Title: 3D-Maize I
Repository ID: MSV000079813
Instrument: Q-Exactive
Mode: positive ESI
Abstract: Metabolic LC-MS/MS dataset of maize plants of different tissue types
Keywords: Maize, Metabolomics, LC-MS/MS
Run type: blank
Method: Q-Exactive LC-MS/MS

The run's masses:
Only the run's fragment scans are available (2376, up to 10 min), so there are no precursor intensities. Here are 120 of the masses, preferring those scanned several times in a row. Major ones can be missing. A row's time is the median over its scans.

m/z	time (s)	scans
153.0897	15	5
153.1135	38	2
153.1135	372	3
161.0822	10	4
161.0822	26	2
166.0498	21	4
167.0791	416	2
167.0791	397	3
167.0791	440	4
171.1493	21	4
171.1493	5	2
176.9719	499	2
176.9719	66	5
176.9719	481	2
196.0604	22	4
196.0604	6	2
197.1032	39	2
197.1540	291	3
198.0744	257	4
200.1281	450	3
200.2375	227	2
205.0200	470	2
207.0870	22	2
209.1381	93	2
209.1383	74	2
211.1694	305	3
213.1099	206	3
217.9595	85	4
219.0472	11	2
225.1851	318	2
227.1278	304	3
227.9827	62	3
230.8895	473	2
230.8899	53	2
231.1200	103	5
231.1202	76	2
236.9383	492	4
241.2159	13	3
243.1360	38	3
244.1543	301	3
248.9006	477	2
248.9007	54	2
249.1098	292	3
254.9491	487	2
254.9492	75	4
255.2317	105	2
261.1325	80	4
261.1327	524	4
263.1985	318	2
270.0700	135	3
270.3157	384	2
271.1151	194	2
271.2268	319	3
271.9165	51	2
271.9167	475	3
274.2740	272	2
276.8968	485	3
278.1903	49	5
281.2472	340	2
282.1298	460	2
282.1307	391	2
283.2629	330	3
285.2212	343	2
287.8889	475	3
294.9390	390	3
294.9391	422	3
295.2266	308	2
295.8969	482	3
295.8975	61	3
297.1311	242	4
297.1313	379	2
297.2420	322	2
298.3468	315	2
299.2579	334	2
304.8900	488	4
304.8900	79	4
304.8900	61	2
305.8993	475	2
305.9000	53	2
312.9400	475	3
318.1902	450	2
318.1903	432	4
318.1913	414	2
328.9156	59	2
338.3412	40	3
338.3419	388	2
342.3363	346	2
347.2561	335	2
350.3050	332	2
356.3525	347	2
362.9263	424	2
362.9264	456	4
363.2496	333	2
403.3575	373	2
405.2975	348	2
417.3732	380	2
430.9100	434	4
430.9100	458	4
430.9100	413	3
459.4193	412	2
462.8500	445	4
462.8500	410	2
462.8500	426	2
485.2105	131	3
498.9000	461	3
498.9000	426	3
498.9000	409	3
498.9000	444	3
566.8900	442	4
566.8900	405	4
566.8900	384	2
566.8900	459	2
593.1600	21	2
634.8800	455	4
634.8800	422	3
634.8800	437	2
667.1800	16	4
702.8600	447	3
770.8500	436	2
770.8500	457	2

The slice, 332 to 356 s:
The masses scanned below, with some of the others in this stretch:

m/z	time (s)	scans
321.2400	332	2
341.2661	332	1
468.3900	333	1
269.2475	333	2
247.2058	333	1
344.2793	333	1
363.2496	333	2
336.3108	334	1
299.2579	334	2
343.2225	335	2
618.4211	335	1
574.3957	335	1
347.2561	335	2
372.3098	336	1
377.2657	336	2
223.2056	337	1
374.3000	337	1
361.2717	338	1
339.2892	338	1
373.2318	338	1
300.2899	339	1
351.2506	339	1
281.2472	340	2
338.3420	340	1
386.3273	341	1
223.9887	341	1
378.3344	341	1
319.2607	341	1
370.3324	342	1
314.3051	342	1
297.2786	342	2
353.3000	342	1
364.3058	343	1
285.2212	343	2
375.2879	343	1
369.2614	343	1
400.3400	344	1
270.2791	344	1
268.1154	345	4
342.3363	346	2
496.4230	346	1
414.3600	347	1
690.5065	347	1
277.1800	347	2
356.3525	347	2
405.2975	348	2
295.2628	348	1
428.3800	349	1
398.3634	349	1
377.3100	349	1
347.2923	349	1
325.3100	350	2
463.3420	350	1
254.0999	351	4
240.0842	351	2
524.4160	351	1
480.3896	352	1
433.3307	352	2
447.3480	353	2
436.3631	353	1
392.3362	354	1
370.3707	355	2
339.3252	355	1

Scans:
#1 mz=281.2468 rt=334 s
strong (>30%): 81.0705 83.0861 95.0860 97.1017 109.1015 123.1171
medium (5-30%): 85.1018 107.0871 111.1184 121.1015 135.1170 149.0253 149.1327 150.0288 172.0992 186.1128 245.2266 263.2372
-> Ion formula C18H33O2+; adduct and structure open. Likely class: Fatty Acyls.
Peaks:
81.0705 C6H9+
83.0861 C6H11+
85.1018 C6H13+
95.0860 C7H11+
97.1017 C7H13+
109.1015 C8H13+
121.1015 C9H13+
123.1171 C9H15+
135.1170 C10H15+
149.1327 C11H17+
245.2266 C18H29+ loss of 2 H2O
263.2372 C18H31O+ loss of H2O

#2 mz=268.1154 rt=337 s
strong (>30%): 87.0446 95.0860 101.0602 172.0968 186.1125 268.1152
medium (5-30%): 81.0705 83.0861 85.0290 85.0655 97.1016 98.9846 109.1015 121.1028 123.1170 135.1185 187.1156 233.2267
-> Low-mass fragments fit 109.1015 C8H13+, 101.0602 C5H9O2+, 97.1016 C7H13+, 95.0860 C7H11+, 87.0446 C4H7O2+, 85.0655 C5H9O+, 85.0290 C4H5O2+, 83.0861 C6H11+, 81.0705 C6H9+. Ranked ion formulas (unconfirmed): C11H17F3NO3+ 0.16. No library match.

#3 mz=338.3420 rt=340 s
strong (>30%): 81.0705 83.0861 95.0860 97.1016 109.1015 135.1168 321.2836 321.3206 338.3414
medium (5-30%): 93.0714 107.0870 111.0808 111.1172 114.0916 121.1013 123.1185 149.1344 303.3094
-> C22H44NO+; most likely C22H43NO as [M+H]+. No structure assigned.
Structure candidates for C22H43NO [M+H]+, most likely first:
N-Cyclohexanecarbonylpentadecylamine, NCCCCCCCCCCCCCCCC(=O)C1CCCCC1 (9%)
not listed (91%)
Peaks:
81.0705 C6H9+
83.0861 C6H11+
95.0860 C7H11+
97.1016 C7H13+
109.1015 C8H13+
111.0808 C7H11O+
111.1172 C8H15+
114.0916 C6H12NO+
121.1013 C9H13+
135.1168 C10H15+
338.3414 precursor

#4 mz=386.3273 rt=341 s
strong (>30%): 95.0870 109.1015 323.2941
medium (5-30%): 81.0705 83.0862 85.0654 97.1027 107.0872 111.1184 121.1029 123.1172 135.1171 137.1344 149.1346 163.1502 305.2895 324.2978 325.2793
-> Tentative composition C22H44NO4+.

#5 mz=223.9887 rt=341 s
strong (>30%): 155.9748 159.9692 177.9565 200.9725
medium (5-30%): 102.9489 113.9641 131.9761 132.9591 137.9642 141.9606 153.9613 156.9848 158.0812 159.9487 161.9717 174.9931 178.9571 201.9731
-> Likely inorganic or metal-containing ion.

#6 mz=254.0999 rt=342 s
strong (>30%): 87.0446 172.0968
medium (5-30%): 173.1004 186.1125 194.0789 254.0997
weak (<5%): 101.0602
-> [M+Na]+ of C10H17NO5; best candidate, uncertain: 2-[acetyl(2-acetyloxyethyl)amino]ethyl acetate, CC(=O)OCCN(CCOC(C)=O)C(C)=O. Likely class: Carboxylic acids and derivatives.
Structure candidates for C10H17NO5 [M+Na]+, most likely first:
2-[acetyl(2-acetyloxyethyl)amino]ethyl acetate, CC(=O)OCCN(CCOC(C)=O)C(C)=O (65%)
not listed (35%)
Peaks:
87.0446 C4H7O2+
101.0602 C5H9O2+
172.0968 C8H14NO3+ loss of C2H3NaO2
186.1125 C9H16NO3+ loss of CHNaO2
194.0789 C8H13NNaO3+ loss of C2H4O2
254.0997 precursor

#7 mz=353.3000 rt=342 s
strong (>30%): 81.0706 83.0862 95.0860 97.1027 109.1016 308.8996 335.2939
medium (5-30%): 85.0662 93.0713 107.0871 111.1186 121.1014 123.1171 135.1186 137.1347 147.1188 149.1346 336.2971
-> Low-mass fragments fit 123.1171 C9H15+, 121.1014 C9H13+, 109.1016 C8H13+, 95.0860 C7H11+, 83.0862 C6H11+, 81.0706 C6H9+. No formula scored well. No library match.

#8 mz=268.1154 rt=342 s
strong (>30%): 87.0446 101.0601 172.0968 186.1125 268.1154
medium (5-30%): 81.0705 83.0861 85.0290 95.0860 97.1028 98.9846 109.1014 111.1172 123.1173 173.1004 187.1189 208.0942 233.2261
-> Low-mass fragments fit 111.1172 C8H15+, 109.1014 C8H13+, 101.0601 C5H9O2+, 95.0860 C7H11+, 87.0446 C4H7O2+, 85.0290 C4H5O2+, 83.0861 C6H11+, 81.0705 C6H9+. No formula scored well. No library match.

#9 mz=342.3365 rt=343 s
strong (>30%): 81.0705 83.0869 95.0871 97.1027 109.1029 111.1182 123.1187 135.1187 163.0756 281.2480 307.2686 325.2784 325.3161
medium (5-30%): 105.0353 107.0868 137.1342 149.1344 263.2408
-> C21H44NO2+; most likely C21H40O2 as [M+NH4]+. No structure assigned. Much of the strong signal is not assigned to this ion.

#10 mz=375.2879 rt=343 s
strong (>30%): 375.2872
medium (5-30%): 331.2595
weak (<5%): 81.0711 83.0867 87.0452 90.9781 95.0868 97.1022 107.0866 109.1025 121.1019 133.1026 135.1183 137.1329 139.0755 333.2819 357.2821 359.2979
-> Low-mass fragments fit 137.1329 C10H17+, 121.1019 C9H13+, 107.0866 C8H11+, 97.1022 C7H13+, 87.0452 C4H7O2+, 83.0867 C6H11+. No formula scored well. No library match.

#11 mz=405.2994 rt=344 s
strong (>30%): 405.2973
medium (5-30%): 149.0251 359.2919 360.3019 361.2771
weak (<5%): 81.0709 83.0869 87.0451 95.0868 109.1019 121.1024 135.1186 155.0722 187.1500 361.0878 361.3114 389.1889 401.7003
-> Losses from the precursor: CO2 to 361.3114. Low-mass fragments fit 121.1024 C9H13+, 109.1019 C8H13+, 87.0451 C4H7O2+, 81.0709 C6H9+. No formula scored well. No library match.

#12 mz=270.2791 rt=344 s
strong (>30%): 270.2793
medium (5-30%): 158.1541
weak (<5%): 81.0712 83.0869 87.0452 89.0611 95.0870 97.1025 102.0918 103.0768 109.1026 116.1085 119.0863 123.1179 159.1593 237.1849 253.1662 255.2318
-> C17H36NO+; most likely C17H35NO as [M+H]+. No structure assigned.
Structure candidates for C17H35NO [M+H]+, most likely first:
N-octylnonanamide, CCCCCCCCNC(=O)CCCCCCCC (35%)
N-dodecylpentanamide, CCCCCCCCCCCCNC(=O)CCCC (9%)
7-methyl-N-octyloctanamide, CCCCCCCCNC(=O)CCCCCC(C)C (3%)
not listed (53%)
Peaks:
81.0712 C6H9+
83.0869 C6H11+
97.1025 C7H13+
102.0918 C5H12NO+
109.1026 C8H13+
116.1085 C6H14NO+
123.1179 C9H15+
158.1541 C9H20NO+
270.2793 precursor

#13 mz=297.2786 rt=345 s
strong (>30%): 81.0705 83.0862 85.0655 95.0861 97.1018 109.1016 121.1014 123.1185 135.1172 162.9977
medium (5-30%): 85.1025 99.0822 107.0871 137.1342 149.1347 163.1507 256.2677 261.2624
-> Ranked ion formulas (unconfirmed): C19H37O2+ 0.68. Top candidate: [M+H]+ of C19H36O2. Under C19H37O2+: peaks explained: 135.1172 C10H15+, 121.1014 C9H13+, 109.1016 C8H13+, 97.1018 C7H13+, 95.0861 C7H11+, 85.1025 C6H13+, 85.0655 C5H9O+, 83.0862 C6H11+, 81.0705 C6H9+. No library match.

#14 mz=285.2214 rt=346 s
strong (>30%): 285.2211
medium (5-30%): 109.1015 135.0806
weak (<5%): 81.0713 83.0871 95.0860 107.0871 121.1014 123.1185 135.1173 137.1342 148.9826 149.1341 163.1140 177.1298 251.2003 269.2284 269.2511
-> Ion formula C20H29O+; adduct and structure open. This scan alone may not settle the call.

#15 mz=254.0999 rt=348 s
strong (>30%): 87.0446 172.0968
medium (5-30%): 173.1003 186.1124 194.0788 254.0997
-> [M+Na]+ of C10H17NO5; best candidate, uncertain: 2-[acetyl(2-acetyloxyethyl)amino]ethyl acetate, CC(=O)OCCN(CCOC(C)=O)C(C)=O. Likely class: Carboxylic acids and derivatives.
Structure candidates for C10H17NO5 [M+Na]+, most likely first:
2-[acetyl(2-acetyloxyethyl)amino]ethyl acetate, CC(=O)OCCN(CCOC(C)=O)C(C)=O (65%)
not listed (35%)
Peaks:
87.0446 C4H7O2+
172.0968 C8H14NO3+ loss of C2H3NaO2
186.1124 C9H16NO3+ loss of CHNaO2
194.0788 C8H13NNaO3+ loss of C2H4O2
254.0997 precursor

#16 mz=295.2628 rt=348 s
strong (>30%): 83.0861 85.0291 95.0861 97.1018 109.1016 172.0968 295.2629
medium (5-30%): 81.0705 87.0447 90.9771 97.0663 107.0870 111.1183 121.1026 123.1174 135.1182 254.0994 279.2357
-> Ion formula C19H35O2+; adduct and structure open.
Peaks:
81.0705 C6H9+
83.0861 C6H11+
85.0291 C4H5O2+
87.0447 C4H7O2+
95.0861 C7H11+
97.1018 C7H13+
107.0870 C8H11+
109.1016 C8H13+
111.1183 C8H15+
121.1026 C9H13+
123.1174 C9H15+
135.1182 C10H15+
295.2629 precursor

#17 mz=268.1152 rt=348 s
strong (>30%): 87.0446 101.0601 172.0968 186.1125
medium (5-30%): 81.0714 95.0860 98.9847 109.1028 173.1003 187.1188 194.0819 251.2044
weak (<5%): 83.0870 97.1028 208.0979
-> C11H19NNaO5+; most likely C11H19NO5 as [M+Na]+. No structure assigned. Likely class: Carboxylic acids and derivatives. Another ion of the same compound would help confirm this.
Peaks:
87.0446 C4H7O2+
95.0860 C7H11+
101.0601 C5H9O2+
172.0968 C8H14NO3+ loss of C3H5NaO2
186.1125 C9H16NO3+ loss of C2H3NaO2
194.0819 C10H12NO3+
208.0979 C11H14NO3+

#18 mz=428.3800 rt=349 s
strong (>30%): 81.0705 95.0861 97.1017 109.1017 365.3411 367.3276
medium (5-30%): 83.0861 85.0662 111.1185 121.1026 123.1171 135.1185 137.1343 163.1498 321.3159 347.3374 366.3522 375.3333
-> Low-mass fragments fit 123.1171 C9H15+, 109.1017 C8H13+, 97.1017 C7H13+, 95.0861 C7H11+, 83.0861 C6H11+, 81.0705 C6H9+. No formula scored well. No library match.

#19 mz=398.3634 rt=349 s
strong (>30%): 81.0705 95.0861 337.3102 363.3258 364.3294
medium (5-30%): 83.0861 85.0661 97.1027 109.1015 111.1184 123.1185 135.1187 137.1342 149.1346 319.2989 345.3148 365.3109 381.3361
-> Ranked ion formulas (unconfirmed): C24H48NO3+ 0.84. Top candidate: [M+H]+ of C24H47NO3. Under C24H48NO3+: peaks explained: 363.3258 C24H43O2+, 337.3102 C22H41O2+, 109.1015 C8H13+, 95.0861 C7H11+, 85.0661 C5H9O+, 83.0861 C6H11+, 81.0705 C6H9+. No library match.

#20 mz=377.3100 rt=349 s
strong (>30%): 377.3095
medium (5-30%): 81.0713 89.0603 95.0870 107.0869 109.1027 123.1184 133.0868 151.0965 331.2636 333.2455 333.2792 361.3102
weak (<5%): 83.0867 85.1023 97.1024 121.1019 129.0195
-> Low-mass fragments fit 133.0868 C6H13O3+, 129.0195 C5H5O4+, 121.1019 C9H13+, 97.1024 C7H13+, 89.0603 C4H9O2+, 85.1023 C6H13+, 83.0867 C6H11+. Commonly read as 133.0868 (polyethylene glycol unit), 89.0603 (polyethylene glycol unit), though other structures fit. No formula scored well. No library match.

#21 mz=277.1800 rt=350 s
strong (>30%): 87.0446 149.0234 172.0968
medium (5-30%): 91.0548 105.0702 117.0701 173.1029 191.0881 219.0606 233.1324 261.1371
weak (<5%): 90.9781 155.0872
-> Ion formula C17H25O3+; adduct and structure open.
Structure candidates for C17H24O3 [M+H]+, most likely first:
cyclandelate, CC1CC(OC(=O)C(O)c2ccccc2)CC(C)(C)C1 (38%)
not listed (62%)
Peaks:
87.0446 C4H7O2+
91.0548 C7H7+
105.0702 C8H9+
117.0701 C9H9+
149.0234 C8H5O3+

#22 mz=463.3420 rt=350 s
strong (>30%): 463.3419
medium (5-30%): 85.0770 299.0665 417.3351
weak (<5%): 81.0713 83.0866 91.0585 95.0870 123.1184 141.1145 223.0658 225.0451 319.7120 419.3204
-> Low-mass fragments fit 85.0770 C4H9N2+, 83.0866 C6H11+. No formula scored well. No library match.

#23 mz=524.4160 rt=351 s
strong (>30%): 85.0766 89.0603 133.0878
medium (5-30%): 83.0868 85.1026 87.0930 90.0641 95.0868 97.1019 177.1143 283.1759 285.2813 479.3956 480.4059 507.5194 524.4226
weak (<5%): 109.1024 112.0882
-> Losses from the precursor: CH3NO to 479.3956. Low-mass fragments fit 97.1019 C7H13+, 95.0868 C7H11+, 89.0603 C4H9O2+, 85.0766 C4H9N2+. Commonly read as 89.0603 (polyethylene glycol unit), though other structures fit. No formula scored well. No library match.

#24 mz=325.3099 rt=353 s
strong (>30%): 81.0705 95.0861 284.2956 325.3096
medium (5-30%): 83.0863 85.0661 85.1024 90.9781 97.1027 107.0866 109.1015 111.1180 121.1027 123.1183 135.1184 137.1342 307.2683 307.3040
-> Comes out with scan 9, and the two masses fit one molecule, C21H40O2, as [M+NH4]+ there and [M+H]+ here. Going by this scan only: Low-mass fragments fit 111.1180 C8H15+, 109.1015 C8H13+, 107.0866 C8H11+, 95.0861 C7H11+, 83.0863 C6H11+, 81.0705 C6H9+. No formula scored well. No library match.

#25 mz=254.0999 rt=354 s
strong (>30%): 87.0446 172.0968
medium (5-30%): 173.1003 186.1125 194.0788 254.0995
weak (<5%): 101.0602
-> [M+Na]+ of C10H17NO5; best candidate, uncertain: 2-[acetyl(2-acetyloxyethyl)amino]ethyl acetate, CC(=O)OCCN(CCOC(C)=O)C(C)=O. Likely class: Carboxylic acids and derivatives.
Structure candidates for C10H17NO5 [M+Na]+, most likely first:
2-[acetyl(2-acetyloxyethyl)amino]ethyl acetate, CC(=O)OCCN(CCOC(C)=O)C(C)=O (65%)
not listed (35%)
Peaks:
87.0446 C4H7O2+
101.0602 C5H9O2+
172.0968 C8H14NO3+ loss of C2H3NaO2
186.1125 C9H16NO3+ loss of CHNaO2
194.0788 C8H13NNaO3+ loss of C2H4O2
254.0995 precursor

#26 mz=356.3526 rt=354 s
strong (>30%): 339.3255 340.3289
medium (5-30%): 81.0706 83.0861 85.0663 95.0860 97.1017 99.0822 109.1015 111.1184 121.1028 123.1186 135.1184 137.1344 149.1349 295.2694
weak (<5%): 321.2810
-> Tentative composition C22H46NO2+. Another ion of the same compound would help confirm this.

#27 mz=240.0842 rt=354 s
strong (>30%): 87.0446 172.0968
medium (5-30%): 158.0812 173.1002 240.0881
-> C9H15NNaO5+; most likely C9H15NO5 as [M+Na]+. No structure assigned. Likely class: Carboxylic acids and derivatives. Another ion of the same compound would help confirm this.
Peaks:
87.0446 C4H7O2+
158.0812 C7H12NO3+ loss of C2H3NaO2
172.0968 C8H14NO3+ loss of CHNaO2
240.0881 precursor

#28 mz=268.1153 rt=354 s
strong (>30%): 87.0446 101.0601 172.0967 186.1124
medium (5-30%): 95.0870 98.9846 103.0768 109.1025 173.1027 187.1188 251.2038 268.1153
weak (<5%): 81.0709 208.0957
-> C11H19NNaO5+; most likely C11H19NO5 as [M+Na]+. No structure assigned. Likely class: Carboxylic acids and derivatives. Another ion of the same compound would help confirm this.
Peaks:
81.0709 C6H9+
87.0446 C4H7O2+
95.0870 C7H11+
101.0601 C5H9O2+
103.0768 C5H11O2+
109.1025 C8H13+
172.0967 C8H14NO3+ loss of C3H5NaO2
186.1124 C9H16NO3+ loss of C2H3NaO2
208.0957 C9H15NNaO3+ loss of C2H4O2
268.1153 precursor

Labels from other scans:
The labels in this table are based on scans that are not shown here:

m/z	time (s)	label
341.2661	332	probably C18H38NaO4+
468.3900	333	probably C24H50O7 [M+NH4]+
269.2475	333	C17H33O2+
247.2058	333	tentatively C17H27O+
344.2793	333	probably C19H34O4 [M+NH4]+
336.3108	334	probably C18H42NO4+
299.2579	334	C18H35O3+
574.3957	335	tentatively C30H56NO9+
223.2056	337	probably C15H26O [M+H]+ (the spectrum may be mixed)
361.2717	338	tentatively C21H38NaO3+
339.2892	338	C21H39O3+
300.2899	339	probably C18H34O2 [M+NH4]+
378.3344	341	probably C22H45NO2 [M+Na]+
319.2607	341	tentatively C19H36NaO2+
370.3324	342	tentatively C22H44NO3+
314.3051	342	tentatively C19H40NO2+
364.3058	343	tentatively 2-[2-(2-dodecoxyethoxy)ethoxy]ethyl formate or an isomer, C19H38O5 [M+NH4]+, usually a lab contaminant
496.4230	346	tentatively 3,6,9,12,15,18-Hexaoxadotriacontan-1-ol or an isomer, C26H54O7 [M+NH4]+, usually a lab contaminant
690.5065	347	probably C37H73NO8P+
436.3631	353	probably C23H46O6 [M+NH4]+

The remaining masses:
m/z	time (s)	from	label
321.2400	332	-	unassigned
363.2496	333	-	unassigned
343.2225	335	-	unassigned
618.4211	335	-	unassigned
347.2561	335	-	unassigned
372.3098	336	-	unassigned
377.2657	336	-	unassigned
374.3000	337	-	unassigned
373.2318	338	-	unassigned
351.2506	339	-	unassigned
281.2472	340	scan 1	C18H33O2+
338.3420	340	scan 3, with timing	probably [M+H-H2O]+ of the molecule that gives 378.3344 (C22H45NO2)
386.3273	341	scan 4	tentatively C22H44NO4+
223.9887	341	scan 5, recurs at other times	probably an inorganic or metal-containing ion (perhaps background, or a peak's tail)
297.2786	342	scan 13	unassigned
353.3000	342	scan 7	unassigned
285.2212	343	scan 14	probably C20H29O+
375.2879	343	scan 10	unassigned
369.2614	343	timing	probably [M+Na]+ of the molecule that gives 364.3058 (tentatively 2-[2-(2-dodecoxyethoxy)ethoxy]ethyl formate or an isomer), usually a lab contaminant
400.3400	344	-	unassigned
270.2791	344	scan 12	probably C17H35NO [M+H]+
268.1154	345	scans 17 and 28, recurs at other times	probably C11H19NO5 [M+Na]+ (perhaps background, or a peak's tail)
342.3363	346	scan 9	probably C21H40O2 [M+NH4]+ (the spectrum may be mixed)
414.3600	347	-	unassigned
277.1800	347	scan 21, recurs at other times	C17H25O3+ (perhaps background, or a peak's tail)
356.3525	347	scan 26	tentatively C22H46NO2+
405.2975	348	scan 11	unassigned
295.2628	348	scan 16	C19H35O2+
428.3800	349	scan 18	unassigned
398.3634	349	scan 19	unassigned
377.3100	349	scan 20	unassigned
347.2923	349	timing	probably [M+Na]+ of the molecule that gives 342.3363 (C21H40O2)
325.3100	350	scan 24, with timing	probably [M+H]+ of the molecule that gives 342.3363 (C21H40O2)
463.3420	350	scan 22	unassigned
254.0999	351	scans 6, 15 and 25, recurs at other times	tentatively 2-[acetyl(2-acetyloxyethyl)amino]ethyl acetate, C10H17NO5 [M+Na]+, usually a lab contaminant (perhaps background, or a peak's tail)
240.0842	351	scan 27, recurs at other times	probably C9H15NO5 [M+Na]+ (perhaps background, or a peak's tail)
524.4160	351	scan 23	unassigned
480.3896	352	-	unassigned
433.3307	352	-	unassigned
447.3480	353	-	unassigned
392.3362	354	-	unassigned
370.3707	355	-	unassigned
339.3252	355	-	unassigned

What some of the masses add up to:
- At 341 s, 2 masses probably come from one molecule, C22H45NO2: 378.3344 [M+Na]+ and 338.3420 [M+H-H2O]+.
- At 343 s, 2 masses probably come from one molecule, tentatively 2-[2-(2-dodecoxyethoxy)ethoxy]ethyl formate or an isomer (C19H38O5), usually a lab contaminant: 364.3058 [M+NH4]+ and 369.2614 [M+Na]+.
- At 346 s, 3 masses probably come from one molecule, C21H40O2: 342.3363 [M+NH4]+, 325.3100 [M+H]+ and 347.2923 [M+Na]+.